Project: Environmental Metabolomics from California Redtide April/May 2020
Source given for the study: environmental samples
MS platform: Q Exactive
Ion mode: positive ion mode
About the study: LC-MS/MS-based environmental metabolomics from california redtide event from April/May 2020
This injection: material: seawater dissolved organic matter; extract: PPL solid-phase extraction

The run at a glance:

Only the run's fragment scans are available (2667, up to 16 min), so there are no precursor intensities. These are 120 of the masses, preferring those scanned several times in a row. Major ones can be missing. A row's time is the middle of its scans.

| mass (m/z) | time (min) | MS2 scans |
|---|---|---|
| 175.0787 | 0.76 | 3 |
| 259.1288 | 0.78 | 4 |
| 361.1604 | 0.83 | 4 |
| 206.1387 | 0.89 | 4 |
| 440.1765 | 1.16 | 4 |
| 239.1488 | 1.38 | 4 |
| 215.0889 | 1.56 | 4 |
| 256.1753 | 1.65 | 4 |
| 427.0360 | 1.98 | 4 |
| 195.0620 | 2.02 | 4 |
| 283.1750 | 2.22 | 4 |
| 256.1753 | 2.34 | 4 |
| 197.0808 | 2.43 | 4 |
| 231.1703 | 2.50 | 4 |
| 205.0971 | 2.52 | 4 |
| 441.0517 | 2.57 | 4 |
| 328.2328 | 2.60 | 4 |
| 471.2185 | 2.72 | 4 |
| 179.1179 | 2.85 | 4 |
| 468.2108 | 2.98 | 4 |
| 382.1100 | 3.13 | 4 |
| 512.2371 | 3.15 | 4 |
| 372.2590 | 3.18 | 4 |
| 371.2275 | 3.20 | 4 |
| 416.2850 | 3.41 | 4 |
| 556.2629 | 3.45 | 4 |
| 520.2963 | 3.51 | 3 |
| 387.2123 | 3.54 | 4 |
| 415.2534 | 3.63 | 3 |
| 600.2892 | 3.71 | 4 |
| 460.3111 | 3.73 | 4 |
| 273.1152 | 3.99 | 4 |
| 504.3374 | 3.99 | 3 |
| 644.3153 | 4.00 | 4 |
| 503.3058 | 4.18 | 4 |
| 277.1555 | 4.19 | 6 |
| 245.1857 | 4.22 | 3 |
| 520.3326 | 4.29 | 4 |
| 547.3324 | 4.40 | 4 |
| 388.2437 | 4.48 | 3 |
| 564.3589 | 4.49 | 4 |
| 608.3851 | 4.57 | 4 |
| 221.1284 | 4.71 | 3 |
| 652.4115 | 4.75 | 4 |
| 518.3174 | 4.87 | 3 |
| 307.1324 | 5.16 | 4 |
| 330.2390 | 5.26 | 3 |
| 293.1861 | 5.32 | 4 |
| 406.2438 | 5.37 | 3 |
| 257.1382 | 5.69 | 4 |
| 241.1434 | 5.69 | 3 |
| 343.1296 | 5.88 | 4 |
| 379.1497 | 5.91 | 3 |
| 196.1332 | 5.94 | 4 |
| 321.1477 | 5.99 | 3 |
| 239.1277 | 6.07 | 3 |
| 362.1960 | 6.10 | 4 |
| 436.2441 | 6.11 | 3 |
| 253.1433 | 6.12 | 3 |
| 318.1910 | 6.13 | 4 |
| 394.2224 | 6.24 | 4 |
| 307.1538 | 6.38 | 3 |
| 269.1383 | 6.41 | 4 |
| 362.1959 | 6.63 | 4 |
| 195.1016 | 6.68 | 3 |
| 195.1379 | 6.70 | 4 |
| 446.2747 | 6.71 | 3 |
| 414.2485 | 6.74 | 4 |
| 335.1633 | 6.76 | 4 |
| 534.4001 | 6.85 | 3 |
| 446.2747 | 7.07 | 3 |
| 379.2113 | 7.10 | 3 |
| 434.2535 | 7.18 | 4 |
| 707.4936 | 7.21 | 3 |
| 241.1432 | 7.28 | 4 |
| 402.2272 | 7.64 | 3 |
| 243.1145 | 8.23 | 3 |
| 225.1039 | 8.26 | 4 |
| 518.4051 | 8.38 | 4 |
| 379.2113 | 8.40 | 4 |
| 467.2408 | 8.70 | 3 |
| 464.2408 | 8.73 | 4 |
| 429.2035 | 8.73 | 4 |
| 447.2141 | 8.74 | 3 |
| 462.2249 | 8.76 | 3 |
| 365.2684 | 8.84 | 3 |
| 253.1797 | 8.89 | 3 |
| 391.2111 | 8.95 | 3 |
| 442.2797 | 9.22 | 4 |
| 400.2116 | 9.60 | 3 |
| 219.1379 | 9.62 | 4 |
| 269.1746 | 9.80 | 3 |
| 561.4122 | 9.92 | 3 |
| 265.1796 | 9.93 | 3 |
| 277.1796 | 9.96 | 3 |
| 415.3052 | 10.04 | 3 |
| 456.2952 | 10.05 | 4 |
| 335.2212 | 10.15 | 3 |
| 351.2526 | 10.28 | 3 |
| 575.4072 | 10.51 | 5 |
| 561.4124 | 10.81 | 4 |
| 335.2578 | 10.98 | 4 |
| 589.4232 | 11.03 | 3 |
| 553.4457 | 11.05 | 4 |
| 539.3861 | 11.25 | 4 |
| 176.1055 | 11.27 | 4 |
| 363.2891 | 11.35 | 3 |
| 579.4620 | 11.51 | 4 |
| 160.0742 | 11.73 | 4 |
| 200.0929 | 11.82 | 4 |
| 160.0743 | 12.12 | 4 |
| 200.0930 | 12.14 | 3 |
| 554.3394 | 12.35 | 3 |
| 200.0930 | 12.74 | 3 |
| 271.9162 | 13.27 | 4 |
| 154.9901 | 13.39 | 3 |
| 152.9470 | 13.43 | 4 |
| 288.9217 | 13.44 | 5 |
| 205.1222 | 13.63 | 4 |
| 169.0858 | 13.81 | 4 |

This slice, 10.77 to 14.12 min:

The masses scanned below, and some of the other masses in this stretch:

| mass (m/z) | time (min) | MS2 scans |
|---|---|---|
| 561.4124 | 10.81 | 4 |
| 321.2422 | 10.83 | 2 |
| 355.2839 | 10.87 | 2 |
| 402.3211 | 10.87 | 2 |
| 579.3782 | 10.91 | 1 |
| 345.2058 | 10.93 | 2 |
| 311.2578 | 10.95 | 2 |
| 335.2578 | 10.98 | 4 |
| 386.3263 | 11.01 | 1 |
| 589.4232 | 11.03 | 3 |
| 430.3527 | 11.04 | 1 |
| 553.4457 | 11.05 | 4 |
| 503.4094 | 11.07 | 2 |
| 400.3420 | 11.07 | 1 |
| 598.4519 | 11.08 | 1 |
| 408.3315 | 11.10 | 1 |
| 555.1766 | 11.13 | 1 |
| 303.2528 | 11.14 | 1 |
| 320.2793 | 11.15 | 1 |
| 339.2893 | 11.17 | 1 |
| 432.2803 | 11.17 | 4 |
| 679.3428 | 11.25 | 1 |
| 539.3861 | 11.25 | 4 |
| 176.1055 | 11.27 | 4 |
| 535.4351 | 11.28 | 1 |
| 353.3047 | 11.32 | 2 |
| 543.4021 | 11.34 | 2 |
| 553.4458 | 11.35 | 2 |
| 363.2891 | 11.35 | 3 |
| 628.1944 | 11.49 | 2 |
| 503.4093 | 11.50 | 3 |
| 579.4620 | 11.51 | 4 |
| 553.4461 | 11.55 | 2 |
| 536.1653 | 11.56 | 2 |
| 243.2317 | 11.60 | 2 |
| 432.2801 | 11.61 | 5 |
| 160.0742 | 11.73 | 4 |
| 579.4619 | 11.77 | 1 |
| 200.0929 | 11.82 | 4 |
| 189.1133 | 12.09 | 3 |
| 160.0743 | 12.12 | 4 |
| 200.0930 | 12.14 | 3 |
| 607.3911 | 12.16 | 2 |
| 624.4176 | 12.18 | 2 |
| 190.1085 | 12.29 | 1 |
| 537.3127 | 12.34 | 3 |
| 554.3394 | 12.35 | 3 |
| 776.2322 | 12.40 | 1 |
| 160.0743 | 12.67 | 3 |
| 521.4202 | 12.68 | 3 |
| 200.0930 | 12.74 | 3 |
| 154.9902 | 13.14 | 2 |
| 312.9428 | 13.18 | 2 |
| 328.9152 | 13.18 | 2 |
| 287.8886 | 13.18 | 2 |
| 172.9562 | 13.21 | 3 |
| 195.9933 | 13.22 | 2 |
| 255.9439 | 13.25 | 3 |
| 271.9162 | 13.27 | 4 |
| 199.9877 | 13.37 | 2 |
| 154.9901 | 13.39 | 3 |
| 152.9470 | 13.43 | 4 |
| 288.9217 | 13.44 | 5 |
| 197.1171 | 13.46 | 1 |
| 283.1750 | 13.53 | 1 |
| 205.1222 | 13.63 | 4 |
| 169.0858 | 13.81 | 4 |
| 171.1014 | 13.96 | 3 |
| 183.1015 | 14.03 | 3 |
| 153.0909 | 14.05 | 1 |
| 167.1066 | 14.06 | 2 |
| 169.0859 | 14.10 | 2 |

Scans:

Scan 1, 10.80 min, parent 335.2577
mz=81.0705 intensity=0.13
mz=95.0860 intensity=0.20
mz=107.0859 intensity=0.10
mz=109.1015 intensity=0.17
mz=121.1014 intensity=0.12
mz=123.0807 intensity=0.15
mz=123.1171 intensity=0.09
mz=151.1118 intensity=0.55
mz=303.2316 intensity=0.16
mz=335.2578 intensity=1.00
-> The ion is C21H35O3+. (p = 1.00).
Fragment ions: 335.2578 C21H35O3+ (precursor) | 303.2316 C20H31O2+ (loss of CH4O) | 151.1118 C10H15O+ | 123.1171 C9H15+ | 109.1015 C8H13+ | 107.0859 C8H11+ | 95.0860 C7H11+ | 81.0705 C6H9+

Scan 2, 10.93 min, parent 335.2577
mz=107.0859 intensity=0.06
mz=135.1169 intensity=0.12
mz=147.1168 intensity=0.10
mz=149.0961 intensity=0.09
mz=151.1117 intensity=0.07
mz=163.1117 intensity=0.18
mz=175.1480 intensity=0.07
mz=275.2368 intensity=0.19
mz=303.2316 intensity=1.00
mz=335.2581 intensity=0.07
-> The ion is C21H35O3+. (p = 1.00).
Fragment ions: 335.2581 C21H35O3+ (precursor) | 303.2316 C20H31O2+ (loss of CH4O) | 275.2368 C19H31O+ (loss of C2H4O2) | 175.1480 C13H19+ | 163.1117 C11H15O+ | 151.1117 C10H15O+ | 149.0961 C10H13O+ | 147.1168 C11H15+ | 135.1169 C10H15+ | 107.0859 C8H11+

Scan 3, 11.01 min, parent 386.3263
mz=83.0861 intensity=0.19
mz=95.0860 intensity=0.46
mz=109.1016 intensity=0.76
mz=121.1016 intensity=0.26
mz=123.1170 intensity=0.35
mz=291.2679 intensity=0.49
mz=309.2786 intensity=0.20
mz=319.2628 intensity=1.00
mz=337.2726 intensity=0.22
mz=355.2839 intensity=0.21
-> The ion is C22H44NO4+. (p = 1.00).
Fragment ions: 355.2839 C21H39O4+ (loss of CH5N) | 319.2628 C21H35O2+ | 309.2786 C20H37O2+ (loss of C2H7NO2) | 291.2679 C20H35O+ | 123.1170 C9H15+ | 109.1016 C8H13+ | 95.0860 C7H11+ | 83.0861 C6H11+

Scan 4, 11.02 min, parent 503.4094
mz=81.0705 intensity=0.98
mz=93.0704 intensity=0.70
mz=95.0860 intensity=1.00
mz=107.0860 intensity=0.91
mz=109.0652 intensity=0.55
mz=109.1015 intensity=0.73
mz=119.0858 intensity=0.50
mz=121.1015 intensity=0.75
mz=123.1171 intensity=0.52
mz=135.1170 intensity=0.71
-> The ion is C32H55O4+. (p = 0.99).
Fragment ions: 135.1170 C10H15+ | 123.1171 C9H15+ | 119.0858 C9H11+ | 109.1015 C8H13+ | 109.0652 C7H9O+ | 107.0860 C8H11+ | 95.0860 C7H11+ | 93.0704 C7H9+ | 81.0705 C6H9+

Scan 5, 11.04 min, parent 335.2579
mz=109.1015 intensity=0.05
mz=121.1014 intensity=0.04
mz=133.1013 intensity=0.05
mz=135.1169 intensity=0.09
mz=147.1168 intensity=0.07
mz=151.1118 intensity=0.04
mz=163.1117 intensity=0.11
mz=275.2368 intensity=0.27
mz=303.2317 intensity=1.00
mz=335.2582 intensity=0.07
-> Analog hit: a known compound | C=C1CCC2C(C)(C)CCCC2(C)C1CCC(=CC(=O)OC)COC(C)=O | [M+H]+ | delta -42.0106 | -C2H2O. Ion C21H35O3+, neutral C21H34O3. Treat the relationship as a lead only.
Fragment ions: 335.2582 C21H35O3+ (precursor) | 303.2317 C20H31O2+ (loss of CH4O) | 275.2368 C19H31O+ (loss of C2H4O2) | 151.1118 C10H15O+ | 147.1168 C11H15+ | 135.1169 C10H15+ | 109.1015 C8H13+

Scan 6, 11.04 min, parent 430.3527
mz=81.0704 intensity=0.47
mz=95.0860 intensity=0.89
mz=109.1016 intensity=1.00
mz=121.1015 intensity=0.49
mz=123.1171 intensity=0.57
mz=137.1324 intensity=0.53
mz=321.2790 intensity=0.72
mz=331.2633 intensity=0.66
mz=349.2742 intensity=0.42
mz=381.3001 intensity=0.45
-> The ion is C24H48NO5+. (p = 1.00).
Fragment ions: 381.3001 C23H41O4+ | 349.2742 C22H37O3+ | 331.2633 C22H35O2+ | 321.2790 C21H37O2+ | 137.1324 C10H17+ | 123.1171 C9H15+ | 109.1016 C8H13+ | 95.0860 C7H11+ | 81.0704 C6H9+

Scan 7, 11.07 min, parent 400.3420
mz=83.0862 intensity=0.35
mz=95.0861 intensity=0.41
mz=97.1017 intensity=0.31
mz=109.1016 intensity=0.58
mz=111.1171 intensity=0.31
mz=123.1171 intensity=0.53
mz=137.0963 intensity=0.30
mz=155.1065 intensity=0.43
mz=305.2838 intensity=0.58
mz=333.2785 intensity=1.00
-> The ion is C23H46NO4+. (p = 1.00).
Fragment ions: 333.2785 C22H37O2+ | 305.2838 C21H37O+ | 155.1065 C9H15O2+ | 137.0963 C9H13O+ | 123.1171 C9H15+ | 111.1171 C8H15+ | 109.1016 C8H13+ | 97.1017 C7H13+ | 95.0861 C7H11+ | 83.0862 C6H11+

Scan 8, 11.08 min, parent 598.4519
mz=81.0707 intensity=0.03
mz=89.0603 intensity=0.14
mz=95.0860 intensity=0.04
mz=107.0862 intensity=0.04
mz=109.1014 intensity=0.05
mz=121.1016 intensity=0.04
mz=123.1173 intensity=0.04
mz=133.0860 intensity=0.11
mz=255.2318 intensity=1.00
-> [M+NH4]+ of C30H60O10; a weak lead is CCCCCCCCCCCCCC(=O)OCCOCCOCCOCCOCCOCCOCCOCCO or something close to it. (p = 0.51).
Fragment ions: 255.2318 C16H31O2+ | 109.1014 C8H13+ | 89.0603 C4H9O2+
Possible structures for C30H60O10 [M+NH4]+ (probability): CCCCCCCCCCCCCC(=O)OCCOCCOCCOCCOCCOCCOCCOCCO 0.41 | none of these 0.59

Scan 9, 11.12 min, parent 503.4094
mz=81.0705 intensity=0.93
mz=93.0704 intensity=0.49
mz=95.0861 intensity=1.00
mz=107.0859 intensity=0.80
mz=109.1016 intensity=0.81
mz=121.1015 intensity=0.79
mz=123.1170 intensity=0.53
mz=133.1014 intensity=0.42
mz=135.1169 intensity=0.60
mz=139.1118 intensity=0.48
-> The ion is C32H55O4+. (p = 0.99).
Fragment ions: 139.1118 C9H15O+ | 135.1169 C10H15+ | 123.1170 C9H15+ | 109.1016 C8H13+ | 107.0859 C8H11+ | 95.0861 C7H11+ | 93.0704 C7H9+ | 81.0705 C6H9+

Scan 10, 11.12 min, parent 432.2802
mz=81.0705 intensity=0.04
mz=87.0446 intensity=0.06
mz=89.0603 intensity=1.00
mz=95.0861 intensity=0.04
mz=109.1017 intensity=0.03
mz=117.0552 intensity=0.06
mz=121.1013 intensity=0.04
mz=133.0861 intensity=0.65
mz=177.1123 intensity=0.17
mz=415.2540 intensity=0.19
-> Nonaethylene glycol, OCCOCCOCCOCCOCCOCCOCCOCCOCCO or a close isomer (C18H38O10, [M+NH4]+). (p = 0.92).
Fragment ions: 415.2540 C18H39O10+ (loss of NH3) | 177.1123 C8H17O4+ | 117.0552 C5H9O3+ | 89.0603 C4H9O2+ | 87.0446 C4H7O2+
Possible structures for C18H38O10 [M+NH4]+ (probability): Nonaethylene glycol, OCCOCCOCCOCCOCCOCCOCCOCCOCCO 0.43 | none of these 0.57

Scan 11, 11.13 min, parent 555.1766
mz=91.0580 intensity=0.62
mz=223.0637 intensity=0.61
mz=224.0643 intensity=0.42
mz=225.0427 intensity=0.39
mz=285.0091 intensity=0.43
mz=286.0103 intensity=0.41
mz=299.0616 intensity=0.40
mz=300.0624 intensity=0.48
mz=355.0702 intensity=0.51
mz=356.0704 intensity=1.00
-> No formula scored well. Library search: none.

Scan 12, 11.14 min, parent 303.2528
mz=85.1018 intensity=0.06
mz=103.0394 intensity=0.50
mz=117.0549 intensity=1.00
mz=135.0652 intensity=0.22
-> C17H35O4+; most likely C17H34O4 as [M+H]+. No structure assigned. (p = 0.97).
Fragment ions: 135.0652 C5H11O4+ | 117.0549 C5H9O3+ | 103.0394 C4H7O3+ | 85.1018 C6H13+

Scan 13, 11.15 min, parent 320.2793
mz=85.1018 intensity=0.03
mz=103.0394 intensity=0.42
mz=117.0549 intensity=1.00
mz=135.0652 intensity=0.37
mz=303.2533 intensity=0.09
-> Comes out with scan 12, and together they fit one molecule, C17H34O4, as [M+H]+ there and [M+NH4]+ here. [M+NH4]+ of C17H34O4; a weak lead is methyl 2-(2-dodecoxyethoxy)acetate, CCCCCCCCCCCCOCCOCC(=O)OC or something close to it. (p = 0.50).
Fragment ions: 303.2533 C17H35O4+ (loss of NH3) | 135.0652 C5H11O4+ | 117.0549 C5H9O3+ | 103.0394 C4H7O3+
Possible structures for C17H34O4 [M+NH4]+ (probability): methyl 2-(2-dodecoxyethoxy)acetate, CCCCCCCCCCCCOCCOCC(=O)OC 0.42 | none of these 0.58

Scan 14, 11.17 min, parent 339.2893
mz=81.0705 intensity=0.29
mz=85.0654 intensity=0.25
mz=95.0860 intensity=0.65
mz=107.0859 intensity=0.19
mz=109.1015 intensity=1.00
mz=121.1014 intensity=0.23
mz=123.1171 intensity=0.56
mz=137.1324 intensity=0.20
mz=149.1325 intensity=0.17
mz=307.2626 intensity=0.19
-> The ion is C21H39O3+. (p = 0.99).
Fragment ions: 149.1325 C11H17+ | 137.1324 C10H17+ | 123.1171 C9H15+ | 109.1015 C8H13+ | 107.0859 C8H11+ | 95.0860 C7H11+ | 85.0654 C5H9O+ | 81.0705 C6H9+

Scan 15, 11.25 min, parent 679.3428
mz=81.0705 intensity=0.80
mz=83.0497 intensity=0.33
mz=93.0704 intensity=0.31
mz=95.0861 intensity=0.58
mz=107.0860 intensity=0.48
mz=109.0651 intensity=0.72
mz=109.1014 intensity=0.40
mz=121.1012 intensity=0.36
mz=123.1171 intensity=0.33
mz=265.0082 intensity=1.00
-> By mass alone: 123.1171 C9H15+, 109.1014 C8H13+, 109.0651 C7H9O+, 107.0860 C8H11+, 95.0861 C7H11+, 93.0704 C7H9+, 83.0497 C5H7O+. No formula scored well. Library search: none.

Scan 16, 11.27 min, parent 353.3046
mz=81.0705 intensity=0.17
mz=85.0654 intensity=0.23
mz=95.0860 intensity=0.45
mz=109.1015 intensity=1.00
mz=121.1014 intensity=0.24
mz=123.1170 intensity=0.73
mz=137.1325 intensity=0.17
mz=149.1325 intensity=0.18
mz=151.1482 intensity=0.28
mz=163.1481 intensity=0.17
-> The ion is C22H41O3+. (p = 0.99).
Fragment ions: 163.1481 C12H19+ | 151.1482 C11H19+ | 149.1325 C11H17+ | 137.1325 C10H17+ | 123.1170 C9H15+ | 109.1015 C8H13+ | 95.0860 C7H11+ | 85.0654 C5H9O+ | 81.0705 C6H9+

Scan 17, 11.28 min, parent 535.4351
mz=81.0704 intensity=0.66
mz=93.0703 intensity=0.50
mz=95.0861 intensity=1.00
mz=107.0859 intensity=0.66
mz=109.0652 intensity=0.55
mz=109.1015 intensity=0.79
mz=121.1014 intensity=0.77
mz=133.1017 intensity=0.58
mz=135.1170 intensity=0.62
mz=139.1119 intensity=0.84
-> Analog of Panaxatriol (CC1(C)CCCC(C)(C2CCC3(C)C2C(O)CC2C4(C)CCC(O)C(C)(C)C4C(O)CC23C)O1); mass difference +58.0419, +C3H6O. Formula C33H58O5, [M+H]+. The link is tentative.
Fragment ions: 139.1119 C9H15O+ | 135.1170 C10H15+ | 109.1015 C8H13+ | 107.0859 C8H11+ | 95.0861 C7H11+ | 93.0703 C7H9+ | 81.0704 C6H9+

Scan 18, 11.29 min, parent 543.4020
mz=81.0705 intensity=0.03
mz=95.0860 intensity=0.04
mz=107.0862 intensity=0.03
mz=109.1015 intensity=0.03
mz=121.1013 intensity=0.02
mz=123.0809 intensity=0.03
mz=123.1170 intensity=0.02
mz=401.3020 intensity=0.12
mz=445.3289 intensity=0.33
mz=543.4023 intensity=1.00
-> C32H56NaO5+; most likely C32H56O5 as [M+Na]+. No structure assigned. This ion alone may not settle the call. (p = 0.79).
Fragment ions: 543.4023 C32H56NaO5+ (precursor) | 445.3289 C26H46NaO4+ (loss of C6H10O) | 401.3020 C24H42NaO3+ | 123.1170 C9H15+ | 109.1015 C8H13+ | 107.0862 C8H11+ | 95.0860 C7H11+ | 81.0705 C6H9+

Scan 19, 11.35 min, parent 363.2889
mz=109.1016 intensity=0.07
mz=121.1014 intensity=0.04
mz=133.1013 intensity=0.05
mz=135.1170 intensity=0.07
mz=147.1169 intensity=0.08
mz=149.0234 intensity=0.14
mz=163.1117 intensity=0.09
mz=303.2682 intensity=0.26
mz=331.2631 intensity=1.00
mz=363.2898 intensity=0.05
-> The ion is C23H39O3+. (p = 1.00).
Fragment ions: 363.2898 C23H39O3+ (precursor) | 331.2631 C22H35O2+ (loss of CH4O) | 303.2682 C21H35O+ (loss of C2H4O2) | 163.1117 C11H15O+ | 147.1169 C11H15+ | 135.1170 C10H15+ | 109.1016 C8H13+

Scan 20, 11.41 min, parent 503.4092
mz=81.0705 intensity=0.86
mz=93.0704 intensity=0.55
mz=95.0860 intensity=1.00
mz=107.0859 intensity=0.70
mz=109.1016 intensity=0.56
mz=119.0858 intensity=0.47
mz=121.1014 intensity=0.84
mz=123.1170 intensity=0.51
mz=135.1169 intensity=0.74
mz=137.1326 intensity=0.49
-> The ion is C32H55O4+. (p = 0.99).
Fragment ions: 137.1326 C10H17+ | 135.1169 C10H15+ | 123.1170 C9H15+ | 119.0858 C9H11+ | 109.1016 C8H13+ | 107.0859 C8H11+ | 95.0860 C7H11+ | 93.0704 C7H9+ | 81.0705 C6H9+

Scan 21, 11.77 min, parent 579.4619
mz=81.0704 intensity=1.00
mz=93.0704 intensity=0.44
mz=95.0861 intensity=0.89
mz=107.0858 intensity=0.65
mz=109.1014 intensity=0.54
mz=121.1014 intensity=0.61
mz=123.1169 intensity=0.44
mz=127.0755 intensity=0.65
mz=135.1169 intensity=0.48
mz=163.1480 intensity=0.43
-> Ion formula probably C35H63O6+. (p = 0.82).
Fragment ions: 163.1480 C12H19+ | 135.1169 C10H15+ | 127.0755 C7H11O2+ | 123.1169 C9H15+ | 109.1014 C8H13+ | 107.0858 C8H11+ | 95.0861 C7H11+ | 93.0704 C7H9+ | 81.0704 C6H9+

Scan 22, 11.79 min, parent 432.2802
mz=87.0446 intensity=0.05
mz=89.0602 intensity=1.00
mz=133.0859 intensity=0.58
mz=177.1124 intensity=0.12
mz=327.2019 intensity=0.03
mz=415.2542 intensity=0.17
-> Nonaethylene glycol, OCCOCCOCCOCCOCCOCCOCCOCCOCCO or a close isomer (C18H38O10, [M+NH4]+). (p = 0.94). Likely class: Organooxygen compounds.
Fragment ions: 415.2542 C18H39O10+ (loss of NH3) | 177.1124 C8H17O4+ | 89.0602 C4H9O2+ | 87.0446 C4H7O2+
Possible structures for C18H38O10 [M+NH4]+ (probability): Nonaethylene glycol, OCCOCCOCCOCCOCCOCCOCCOCCOCCO 0.44 | none of these 0.56

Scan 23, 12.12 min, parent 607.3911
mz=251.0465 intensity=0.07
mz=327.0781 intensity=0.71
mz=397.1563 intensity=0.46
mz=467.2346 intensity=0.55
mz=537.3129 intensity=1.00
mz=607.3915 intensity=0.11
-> C38H56O4P+; most likely C38H55O4P as [M+H]+. No structure assigned. (p = 0.96). Likely class: Organic phosphoric acids and derivatives.
Fragment ions: 607.3915 C38H56O4P+ (precursor) | 537.3129 C33H46O4P+ (loss of C5H10) | 467.2346 C28H36O4P+ | 397.1563 C23H26O4P+ | 327.0781 C18H16O4P+ | 251.0465 C12H12O4P+
Possible structures for C38H55O4P [M+H]+ (probability): CCC(C)(C)c1ccc(OP(=O)(Oc2ccccc2)Oc2ccc(C(C)(C)CC)cc2C(C)(C)CC)c(C(C)(C)CC)c1 (in silico) 0.11 | CCC(C)(C)c1ccc(OP(=O)(Oc2ccc(C(C)(C)CC)cc2)Oc2ccc(C(C)(C)CC)cc2C(C)(C)CC)cc1 (in silico) 0.05 | none of these 0.84

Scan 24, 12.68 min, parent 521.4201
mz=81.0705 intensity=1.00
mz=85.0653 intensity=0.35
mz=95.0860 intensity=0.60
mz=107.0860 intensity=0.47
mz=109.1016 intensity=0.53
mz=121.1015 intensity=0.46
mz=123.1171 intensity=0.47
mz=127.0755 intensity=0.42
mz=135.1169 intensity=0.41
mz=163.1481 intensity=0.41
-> Ion formula probably C32H57O5+. (p = 0.89).
Fragment ions: 163.1481 C12H19+ | 135.1169 C10H15+ | 127.0755 C7H11O2+ | 123.1171 C9H15+ | 109.1016 C8H13+ | 107.0860 C8H11+ | 95.0860 C7H11+ | 85.0653 C5H9O+ | 81.0705 C6H9+

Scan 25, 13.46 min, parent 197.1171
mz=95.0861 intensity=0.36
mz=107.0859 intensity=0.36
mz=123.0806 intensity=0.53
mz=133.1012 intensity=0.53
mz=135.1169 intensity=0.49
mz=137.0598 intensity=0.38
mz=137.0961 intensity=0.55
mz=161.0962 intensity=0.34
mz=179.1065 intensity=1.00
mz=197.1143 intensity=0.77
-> [M+H]+ of C11H16O3. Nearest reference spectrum Loliolide, CC1(C)CC(O)CC2(C)OC(=O)C=C12; the fit is partial, so an isomer is as likely.
Fragment ions: 179.1065 C11H15O2+ (loss of H2O) | 161.0962 C11H13O+ (loss of 2 H2O) | 137.0961 C9H13O+ (loss of C2H4O2) | 137.0598 C8H9O2+ (loss of C3H8O) | 135.1169 C10H15+ (loss of CH2O3) | 107.0859 C8H11+ (loss of C3H6O3) | 95.0861 C7H11+

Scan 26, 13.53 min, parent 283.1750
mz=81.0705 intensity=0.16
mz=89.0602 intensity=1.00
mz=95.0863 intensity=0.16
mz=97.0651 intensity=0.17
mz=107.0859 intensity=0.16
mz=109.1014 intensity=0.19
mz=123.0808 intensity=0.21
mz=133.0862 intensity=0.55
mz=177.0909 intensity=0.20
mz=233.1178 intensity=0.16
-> [M+H]+ of C12H26O7; best candidate, uncertain: Hexaethylene glycol, OCCOCCOCCOCCOCCOCCO. (p = 0.57).
Fragment ions: 109.1014 C8H13+ | 107.0859 C8H11+ | 97.0651 C6H9O+ | 95.0863 C7H11+ | 89.0602 C4H9O2+ | 81.0705 C6H9+
Possible structures for C12H26O7 [M+H]+ (probability): Hexaethylene glycol, OCCOCCOCCOCCOCCOCCO 0.57 | none of these 0.43

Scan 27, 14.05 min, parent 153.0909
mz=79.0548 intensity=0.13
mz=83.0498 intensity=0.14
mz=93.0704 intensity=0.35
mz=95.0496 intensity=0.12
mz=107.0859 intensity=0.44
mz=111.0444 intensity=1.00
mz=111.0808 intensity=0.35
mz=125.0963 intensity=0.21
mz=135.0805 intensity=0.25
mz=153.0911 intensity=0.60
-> The ion is C9H13O2+. (p = 1.00).
Fragment ions: 153.0911 C9H13O2+ (precursor) | 135.0805 C9H11O+ (loss of H2O) | 125.0963 C8H13O+ (loss of CO) | 111.0808 C7H11O+ (loss of C2H2O) | 111.0444 C6H7O2+ (loss of C3H6) | 107.0859 C8H11+ (loss of CH2O2) | 95.0496 C6H7O+ (loss of C3H6O) | 93.0704 C7H9+ (loss of C2H4O2) | 83.0498 C5H7O+ (loss of C4H6O) | 79.0548 C6H7+ (loss of C3H6O2)

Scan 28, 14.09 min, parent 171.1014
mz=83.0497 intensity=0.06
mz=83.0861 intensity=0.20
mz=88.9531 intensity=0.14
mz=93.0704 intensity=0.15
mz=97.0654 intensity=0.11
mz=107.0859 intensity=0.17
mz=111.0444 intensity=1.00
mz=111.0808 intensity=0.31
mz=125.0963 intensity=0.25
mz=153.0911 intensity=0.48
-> The ion is C9H15O3+. (p = 1.00).
Fragment ions: 153.0911 C9H13O2+ (loss of H2O) | 125.0963 C8H13O+ (loss of CH2O2) | 111.0808 C7H11O+ (loss of C2H4O2) | 111.0444 C6H7O2+ (loss of C3H8O) | 107.0859 C8H11+ (loss of CH2O2 + H2O) | 97.0654 C6H9O+ (loss of C3H6O2) | 93.0704 C7H9+ (loss of C2H6O3) | 83.0861 C6H11+ (loss of C3H4O3) | 83.0497 C5H7O+ (loss of C4H8O2)

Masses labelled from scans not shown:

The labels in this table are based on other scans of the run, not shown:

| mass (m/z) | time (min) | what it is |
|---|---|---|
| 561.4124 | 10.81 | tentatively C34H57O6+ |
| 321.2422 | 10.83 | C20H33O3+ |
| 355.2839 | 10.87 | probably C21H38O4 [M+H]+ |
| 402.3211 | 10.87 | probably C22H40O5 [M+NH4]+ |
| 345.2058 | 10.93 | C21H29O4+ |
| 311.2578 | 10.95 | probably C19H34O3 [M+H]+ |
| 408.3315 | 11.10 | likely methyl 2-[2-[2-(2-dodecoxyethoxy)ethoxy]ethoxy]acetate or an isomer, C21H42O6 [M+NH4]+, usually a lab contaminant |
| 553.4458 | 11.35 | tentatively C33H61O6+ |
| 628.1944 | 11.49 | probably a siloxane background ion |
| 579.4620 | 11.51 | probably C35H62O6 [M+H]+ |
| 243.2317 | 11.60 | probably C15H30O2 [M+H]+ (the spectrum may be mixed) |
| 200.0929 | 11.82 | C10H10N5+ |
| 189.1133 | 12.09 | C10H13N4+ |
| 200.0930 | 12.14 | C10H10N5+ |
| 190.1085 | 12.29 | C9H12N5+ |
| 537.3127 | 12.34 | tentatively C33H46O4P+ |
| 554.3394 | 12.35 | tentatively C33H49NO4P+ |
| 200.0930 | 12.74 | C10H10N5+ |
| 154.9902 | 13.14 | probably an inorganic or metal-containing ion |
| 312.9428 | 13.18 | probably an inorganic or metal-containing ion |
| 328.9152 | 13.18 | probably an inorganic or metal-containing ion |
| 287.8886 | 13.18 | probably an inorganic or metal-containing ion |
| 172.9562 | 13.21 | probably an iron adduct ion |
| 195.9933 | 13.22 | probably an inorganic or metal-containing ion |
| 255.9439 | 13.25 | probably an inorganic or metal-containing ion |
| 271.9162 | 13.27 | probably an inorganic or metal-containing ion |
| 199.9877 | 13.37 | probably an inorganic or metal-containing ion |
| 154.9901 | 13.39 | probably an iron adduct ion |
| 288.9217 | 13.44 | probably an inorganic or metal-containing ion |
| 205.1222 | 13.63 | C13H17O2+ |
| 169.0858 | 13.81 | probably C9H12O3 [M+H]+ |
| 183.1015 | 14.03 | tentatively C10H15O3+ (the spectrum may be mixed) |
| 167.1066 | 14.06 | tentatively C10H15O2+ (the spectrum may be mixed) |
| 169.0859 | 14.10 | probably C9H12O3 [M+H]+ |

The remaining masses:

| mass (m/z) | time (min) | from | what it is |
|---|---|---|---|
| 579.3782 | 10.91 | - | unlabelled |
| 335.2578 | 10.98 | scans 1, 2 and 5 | probably C21H34O3 [M+H]+ |
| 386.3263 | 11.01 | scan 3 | C22H44NO4+ |
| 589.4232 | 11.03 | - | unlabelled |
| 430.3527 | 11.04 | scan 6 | C24H48NO5+ |
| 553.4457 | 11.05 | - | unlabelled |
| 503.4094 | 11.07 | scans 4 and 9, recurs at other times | C32H55O4+ (perhaps background, or a peak's tail) |
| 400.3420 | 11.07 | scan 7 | C23H46NO4+ |
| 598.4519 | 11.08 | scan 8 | tentatively CCCCCCCCCCCCCC(=O)OCCOCCOCCOCCOCCOCCOCCOCCO or an isomer, C30H60O10 [M+NH4]+, usually a lab contaminant |
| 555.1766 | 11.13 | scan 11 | unlabelled |
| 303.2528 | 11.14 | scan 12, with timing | probably [M+H]+ of the molecule that gives 320.2793 (tentatively methyl 2-(2-dodecoxyethoxy)acetate or an isomer), usually a lab contaminant |
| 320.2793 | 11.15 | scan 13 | tentatively methyl 2-(2-dodecoxyethoxy)acetate or an isomer, C17H34O4 [M+NH4]+, usually a lab contaminant |
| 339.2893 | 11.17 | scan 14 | C21H39O3+ |
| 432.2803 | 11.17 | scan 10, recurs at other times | Nonaethylene glycol or an isomer, C18H38O10 [M+NH4]+, usually a lab contaminant (perhaps background, or a peak's tail) |
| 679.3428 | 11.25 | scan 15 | unlabelled |
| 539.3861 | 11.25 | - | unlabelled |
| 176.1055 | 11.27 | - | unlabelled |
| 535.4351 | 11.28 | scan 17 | probably C33H58O5 [M+H]+ |
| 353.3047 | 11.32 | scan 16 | C22H41O3+ |
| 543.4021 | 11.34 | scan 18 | probably C32H56O5 [M+Na]+ |
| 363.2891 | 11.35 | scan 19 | C23H39O3+ |
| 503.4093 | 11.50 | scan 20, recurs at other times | C32H55O4+ (perhaps background, or a peak's tail) |
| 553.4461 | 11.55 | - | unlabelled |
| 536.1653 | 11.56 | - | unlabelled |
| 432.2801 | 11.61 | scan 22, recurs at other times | Nonaethylene glycol or an isomer, C18H38O10 [M+NH4]+, usually a lab contaminant (perhaps background, or a peak's tail) |
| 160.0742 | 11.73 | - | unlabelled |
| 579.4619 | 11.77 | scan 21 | tentatively C35H63O6+ |
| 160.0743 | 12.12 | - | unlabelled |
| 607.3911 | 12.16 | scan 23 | probably C38H55O4P [M+H]+ |
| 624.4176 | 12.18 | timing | probably [M+NH4]+ of the molecule that gives 607.3911 (C38H55O4P) |
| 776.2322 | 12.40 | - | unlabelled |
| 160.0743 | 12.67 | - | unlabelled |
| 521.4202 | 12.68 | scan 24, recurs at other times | tentatively C32H57O5+ (perhaps background, or a peak's tail) |
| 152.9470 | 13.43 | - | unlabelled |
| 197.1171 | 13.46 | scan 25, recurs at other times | tentatively Loliolide or an isomer, C11H16O3 [M+H]+ (perhaps background, or a peak's tail) |
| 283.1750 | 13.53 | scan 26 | tentatively Hexaethylene glycol, C12H26O7 [M+H]+, usually a lab contaminant |
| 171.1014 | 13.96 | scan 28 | C9H15O3+ |
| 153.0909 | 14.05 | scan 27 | C9H13O2+ |

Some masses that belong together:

- At 11.15 min, 2 masses probably come from one molecule, tentatively methyl 2-(2-dodecoxyethoxy)acetate or an isomer (C17H34O4), usually a lab contaminant: 320.2793 [M+NH4]+ and 303.2528 [M+H]+.
- At 12.16 min, 2 masses probably come from one molecule, C38H55O4P: 607.3911 [M+H]+ and 624.4176 [M+NH4]+.